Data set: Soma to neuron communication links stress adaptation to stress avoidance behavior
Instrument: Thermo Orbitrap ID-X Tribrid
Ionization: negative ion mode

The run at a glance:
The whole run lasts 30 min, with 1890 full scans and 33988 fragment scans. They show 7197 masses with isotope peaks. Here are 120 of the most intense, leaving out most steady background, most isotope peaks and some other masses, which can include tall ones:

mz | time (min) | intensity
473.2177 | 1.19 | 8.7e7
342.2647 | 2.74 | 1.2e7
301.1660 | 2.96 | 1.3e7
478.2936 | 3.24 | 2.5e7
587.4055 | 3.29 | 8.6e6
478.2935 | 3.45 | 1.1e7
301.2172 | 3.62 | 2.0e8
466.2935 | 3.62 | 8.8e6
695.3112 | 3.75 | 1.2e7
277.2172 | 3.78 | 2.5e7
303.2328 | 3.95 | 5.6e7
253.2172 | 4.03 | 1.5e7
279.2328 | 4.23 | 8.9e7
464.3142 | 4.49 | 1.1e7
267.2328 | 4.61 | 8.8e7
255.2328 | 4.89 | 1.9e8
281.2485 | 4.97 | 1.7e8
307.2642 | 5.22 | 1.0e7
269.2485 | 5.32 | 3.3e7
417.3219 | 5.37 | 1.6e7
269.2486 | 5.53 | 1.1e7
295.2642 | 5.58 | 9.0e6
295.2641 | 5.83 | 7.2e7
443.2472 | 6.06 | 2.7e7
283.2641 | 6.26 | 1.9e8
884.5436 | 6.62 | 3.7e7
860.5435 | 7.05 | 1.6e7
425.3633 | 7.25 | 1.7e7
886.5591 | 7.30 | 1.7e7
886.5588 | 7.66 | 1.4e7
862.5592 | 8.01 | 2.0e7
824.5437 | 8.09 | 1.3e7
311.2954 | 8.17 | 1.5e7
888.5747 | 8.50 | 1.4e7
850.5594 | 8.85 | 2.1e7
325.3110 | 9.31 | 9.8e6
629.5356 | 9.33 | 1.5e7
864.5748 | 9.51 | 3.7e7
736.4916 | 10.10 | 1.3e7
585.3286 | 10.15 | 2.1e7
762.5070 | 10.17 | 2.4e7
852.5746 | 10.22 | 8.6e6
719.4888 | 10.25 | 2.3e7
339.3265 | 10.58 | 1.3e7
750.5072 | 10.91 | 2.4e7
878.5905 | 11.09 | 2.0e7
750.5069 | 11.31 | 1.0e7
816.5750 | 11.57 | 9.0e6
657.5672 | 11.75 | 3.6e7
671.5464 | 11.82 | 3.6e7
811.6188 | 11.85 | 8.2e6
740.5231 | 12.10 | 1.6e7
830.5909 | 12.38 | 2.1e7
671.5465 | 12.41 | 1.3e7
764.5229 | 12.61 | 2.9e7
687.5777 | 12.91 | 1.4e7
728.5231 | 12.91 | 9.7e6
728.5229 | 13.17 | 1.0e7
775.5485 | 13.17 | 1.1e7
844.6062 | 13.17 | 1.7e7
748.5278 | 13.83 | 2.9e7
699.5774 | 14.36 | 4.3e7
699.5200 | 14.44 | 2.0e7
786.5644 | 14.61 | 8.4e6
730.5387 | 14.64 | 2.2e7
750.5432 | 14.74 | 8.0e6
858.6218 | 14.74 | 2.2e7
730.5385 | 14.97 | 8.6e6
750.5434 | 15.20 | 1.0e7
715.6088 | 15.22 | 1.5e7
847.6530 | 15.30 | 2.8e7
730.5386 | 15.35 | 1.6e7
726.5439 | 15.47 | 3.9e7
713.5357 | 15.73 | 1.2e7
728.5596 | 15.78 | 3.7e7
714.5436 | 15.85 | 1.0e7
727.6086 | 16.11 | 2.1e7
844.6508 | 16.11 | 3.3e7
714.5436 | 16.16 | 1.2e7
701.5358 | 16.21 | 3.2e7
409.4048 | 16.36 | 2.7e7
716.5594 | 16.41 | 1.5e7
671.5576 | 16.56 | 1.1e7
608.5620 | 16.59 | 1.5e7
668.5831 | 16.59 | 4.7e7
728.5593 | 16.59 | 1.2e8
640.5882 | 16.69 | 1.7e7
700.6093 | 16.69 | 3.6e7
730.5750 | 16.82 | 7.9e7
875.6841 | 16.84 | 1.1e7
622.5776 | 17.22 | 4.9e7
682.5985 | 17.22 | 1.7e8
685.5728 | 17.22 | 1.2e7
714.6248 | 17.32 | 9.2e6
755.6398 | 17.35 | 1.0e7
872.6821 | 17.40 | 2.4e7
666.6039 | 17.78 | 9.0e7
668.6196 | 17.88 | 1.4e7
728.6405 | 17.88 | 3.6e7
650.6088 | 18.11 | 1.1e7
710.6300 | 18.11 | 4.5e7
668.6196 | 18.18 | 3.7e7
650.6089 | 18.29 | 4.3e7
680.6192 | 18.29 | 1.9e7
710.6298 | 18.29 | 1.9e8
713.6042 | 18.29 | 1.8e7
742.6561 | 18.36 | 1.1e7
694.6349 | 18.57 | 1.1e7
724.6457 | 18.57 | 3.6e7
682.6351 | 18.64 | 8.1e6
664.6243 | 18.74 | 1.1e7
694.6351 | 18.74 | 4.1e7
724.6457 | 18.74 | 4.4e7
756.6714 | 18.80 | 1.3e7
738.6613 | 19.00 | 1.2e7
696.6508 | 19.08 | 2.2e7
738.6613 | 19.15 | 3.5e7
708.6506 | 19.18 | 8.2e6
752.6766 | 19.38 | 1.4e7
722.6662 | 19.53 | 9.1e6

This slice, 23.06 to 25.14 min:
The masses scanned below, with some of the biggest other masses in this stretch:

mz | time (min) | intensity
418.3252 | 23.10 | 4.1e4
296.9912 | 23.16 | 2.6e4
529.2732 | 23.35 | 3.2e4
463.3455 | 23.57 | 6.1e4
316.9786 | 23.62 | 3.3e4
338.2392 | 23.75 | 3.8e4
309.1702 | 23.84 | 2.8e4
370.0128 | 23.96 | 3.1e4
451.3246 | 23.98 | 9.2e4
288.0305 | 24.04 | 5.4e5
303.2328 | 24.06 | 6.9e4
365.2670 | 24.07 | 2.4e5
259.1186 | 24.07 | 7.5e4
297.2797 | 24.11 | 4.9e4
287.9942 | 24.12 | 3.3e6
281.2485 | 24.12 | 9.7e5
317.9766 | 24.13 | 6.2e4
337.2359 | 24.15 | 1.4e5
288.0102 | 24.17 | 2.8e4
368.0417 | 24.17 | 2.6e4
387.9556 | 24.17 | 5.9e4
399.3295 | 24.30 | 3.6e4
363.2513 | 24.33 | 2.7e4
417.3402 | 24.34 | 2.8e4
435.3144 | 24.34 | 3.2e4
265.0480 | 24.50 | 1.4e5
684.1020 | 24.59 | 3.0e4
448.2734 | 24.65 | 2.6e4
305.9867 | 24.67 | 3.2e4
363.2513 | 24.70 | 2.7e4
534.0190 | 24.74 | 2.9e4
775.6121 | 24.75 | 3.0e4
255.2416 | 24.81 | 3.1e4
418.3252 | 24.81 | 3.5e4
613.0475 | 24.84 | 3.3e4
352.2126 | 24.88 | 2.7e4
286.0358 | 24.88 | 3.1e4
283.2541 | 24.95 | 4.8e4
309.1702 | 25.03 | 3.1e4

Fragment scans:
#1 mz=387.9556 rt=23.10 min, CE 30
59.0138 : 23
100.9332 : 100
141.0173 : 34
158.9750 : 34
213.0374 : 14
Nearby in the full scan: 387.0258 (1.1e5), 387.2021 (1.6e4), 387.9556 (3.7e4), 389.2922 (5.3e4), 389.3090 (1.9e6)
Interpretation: Likely inorganic or metal-containing ion. This scan alone may not settle the call. Confidence 0.78. The spectrum may be mixed.

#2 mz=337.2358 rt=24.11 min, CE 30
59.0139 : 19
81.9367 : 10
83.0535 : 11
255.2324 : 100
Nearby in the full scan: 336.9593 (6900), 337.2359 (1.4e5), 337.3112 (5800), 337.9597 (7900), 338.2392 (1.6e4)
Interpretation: Likely formula C17H34O2 ([M-H+HCOONa]-, ion C18H34NaO4-). This ion alone may not settle the call. Confidence 0.70.

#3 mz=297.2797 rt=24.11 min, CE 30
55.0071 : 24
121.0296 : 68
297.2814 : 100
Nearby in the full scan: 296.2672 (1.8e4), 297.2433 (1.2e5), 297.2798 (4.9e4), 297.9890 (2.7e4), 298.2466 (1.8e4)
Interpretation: Best ion formula, uncertain: C19H37O2-. This scan alone may not settle the call. The spectrum may be mixed.

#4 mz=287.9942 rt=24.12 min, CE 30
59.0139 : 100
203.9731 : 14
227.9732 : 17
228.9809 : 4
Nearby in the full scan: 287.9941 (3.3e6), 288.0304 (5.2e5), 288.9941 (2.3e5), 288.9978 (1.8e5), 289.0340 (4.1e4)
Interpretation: Mass differences fit C2H4O2 to 227.9732. Tentative formulas, best first: C8H8N3O5P2- 0.69; C6H11NO8PS- 0.20. If right, neutral C8H9N3O5P2, [M-H]-.

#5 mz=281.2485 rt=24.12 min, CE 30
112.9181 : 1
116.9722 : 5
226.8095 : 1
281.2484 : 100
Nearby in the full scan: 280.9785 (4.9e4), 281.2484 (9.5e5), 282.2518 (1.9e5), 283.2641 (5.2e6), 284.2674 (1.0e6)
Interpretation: Best ion formula, uncertain: C18H33O2-. This scan alone may not settle the call.

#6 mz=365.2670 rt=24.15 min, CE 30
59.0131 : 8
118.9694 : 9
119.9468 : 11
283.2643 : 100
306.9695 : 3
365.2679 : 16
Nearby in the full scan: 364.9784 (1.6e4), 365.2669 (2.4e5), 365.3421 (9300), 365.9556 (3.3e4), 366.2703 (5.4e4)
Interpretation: Best ion formula, uncertain: C20H38NaO4-. This ion alone may not settle the call. Confidence 0.62.

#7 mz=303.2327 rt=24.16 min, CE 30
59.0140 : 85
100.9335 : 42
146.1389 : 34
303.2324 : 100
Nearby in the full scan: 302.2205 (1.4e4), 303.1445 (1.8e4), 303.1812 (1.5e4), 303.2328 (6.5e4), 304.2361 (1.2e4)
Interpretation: Best ion formula, uncertain: C20H31O2-. Confidence 0.68.

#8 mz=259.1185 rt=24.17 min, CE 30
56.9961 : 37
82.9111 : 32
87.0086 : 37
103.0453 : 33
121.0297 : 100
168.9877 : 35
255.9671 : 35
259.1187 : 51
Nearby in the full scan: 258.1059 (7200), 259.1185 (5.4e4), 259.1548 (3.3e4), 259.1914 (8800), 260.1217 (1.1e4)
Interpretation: Best ion formula, uncertain: C12H19O6-. This scan alone may not settle the call.

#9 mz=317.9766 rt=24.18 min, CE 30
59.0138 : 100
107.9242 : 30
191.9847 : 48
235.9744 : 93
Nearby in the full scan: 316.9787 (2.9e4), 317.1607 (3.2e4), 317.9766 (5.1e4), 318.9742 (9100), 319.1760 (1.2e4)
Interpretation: Reads as salt cluster ion (C6H11NO8PNaK-). This scan alone may not settle the call. Confidence 0.93.

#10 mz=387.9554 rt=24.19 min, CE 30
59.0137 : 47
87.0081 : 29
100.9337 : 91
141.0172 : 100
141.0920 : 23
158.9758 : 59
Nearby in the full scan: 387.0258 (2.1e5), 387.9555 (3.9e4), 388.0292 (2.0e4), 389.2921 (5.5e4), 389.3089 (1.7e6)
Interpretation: Likely inorganic or metal-containing ion. This scan alone may not settle the call. Confidence 0.78. The spectrum may be mixed.

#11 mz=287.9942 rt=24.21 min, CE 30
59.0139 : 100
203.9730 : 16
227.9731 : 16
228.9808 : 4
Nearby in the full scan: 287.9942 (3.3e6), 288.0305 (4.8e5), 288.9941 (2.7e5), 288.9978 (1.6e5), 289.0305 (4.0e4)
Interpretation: Mass differences fit C2H4O2 to 227.9731. Tentative formulas, best first: C8H8N3O5P2- 0.70. If right, neutral C8H9N3O5P2, [M-H]-.

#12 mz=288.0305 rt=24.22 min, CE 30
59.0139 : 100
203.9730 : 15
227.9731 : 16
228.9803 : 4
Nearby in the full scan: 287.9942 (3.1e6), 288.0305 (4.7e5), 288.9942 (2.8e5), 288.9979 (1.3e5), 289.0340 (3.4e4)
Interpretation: Tentative formulas, best first: C7H15NO7PS- 0.11. The spectrum may be mixed.

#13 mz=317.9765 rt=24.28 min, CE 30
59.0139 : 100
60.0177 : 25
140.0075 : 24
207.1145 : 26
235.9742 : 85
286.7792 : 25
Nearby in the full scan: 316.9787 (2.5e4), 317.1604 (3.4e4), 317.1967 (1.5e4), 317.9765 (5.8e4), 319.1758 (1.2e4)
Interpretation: Reads as salt cluster ion (C6H11NO8PNaK-). This scan alone may not settle the call. Confidence 0.93.

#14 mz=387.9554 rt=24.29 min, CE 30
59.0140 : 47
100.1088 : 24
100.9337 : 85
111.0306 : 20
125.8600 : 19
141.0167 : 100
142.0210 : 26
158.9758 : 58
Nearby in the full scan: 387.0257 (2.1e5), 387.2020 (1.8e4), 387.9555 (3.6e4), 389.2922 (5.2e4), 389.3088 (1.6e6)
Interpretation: Likely inorganic or metal-containing ion. This scan alone may not settle the call. Confidence 0.78. The spectrum may be mixed.

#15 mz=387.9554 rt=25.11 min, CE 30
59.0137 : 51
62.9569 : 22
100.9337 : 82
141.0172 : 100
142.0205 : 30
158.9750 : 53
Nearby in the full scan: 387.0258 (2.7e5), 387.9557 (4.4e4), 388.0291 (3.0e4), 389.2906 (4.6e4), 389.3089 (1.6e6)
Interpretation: Likely inorganic or metal-containing ion. This scan alone may not settle the call. Confidence 0.78. The spectrum may be mixed.

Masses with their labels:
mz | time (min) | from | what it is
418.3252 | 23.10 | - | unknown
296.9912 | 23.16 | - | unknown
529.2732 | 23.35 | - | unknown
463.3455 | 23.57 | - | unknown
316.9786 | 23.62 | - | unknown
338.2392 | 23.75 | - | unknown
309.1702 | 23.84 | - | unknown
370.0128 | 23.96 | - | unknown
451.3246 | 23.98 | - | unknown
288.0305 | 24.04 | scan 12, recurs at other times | unknown (perhaps background, or a peak's tail)
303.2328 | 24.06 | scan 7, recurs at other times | tentatively C20H31O2- (perhaps background, or a peak's tail)
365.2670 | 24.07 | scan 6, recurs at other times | tentatively C20H38NaO4- (perhaps background, or a peak's tail)
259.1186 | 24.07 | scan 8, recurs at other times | tentatively C12H19O6- (perhaps background, or a peak's tail)
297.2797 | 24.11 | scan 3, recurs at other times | tentatively C19H37O2- (the spectrum may be mixed) (perhaps background, or a peak's tail)
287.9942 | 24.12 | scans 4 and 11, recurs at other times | unknown (perhaps background, or a peak's tail)
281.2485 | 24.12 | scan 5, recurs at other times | tentatively C18H33O2- (perhaps background, or a peak's tail)
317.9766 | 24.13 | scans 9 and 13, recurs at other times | probably a salt cluster ion (perhaps background, or a peak's tail)
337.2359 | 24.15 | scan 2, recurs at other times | probably C17H34O2 [M-H+HCOONa]- (perhaps background, or a peak's tail)
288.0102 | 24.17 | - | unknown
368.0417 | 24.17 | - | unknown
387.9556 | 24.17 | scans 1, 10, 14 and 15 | probably an inorganic or metal-containing ion
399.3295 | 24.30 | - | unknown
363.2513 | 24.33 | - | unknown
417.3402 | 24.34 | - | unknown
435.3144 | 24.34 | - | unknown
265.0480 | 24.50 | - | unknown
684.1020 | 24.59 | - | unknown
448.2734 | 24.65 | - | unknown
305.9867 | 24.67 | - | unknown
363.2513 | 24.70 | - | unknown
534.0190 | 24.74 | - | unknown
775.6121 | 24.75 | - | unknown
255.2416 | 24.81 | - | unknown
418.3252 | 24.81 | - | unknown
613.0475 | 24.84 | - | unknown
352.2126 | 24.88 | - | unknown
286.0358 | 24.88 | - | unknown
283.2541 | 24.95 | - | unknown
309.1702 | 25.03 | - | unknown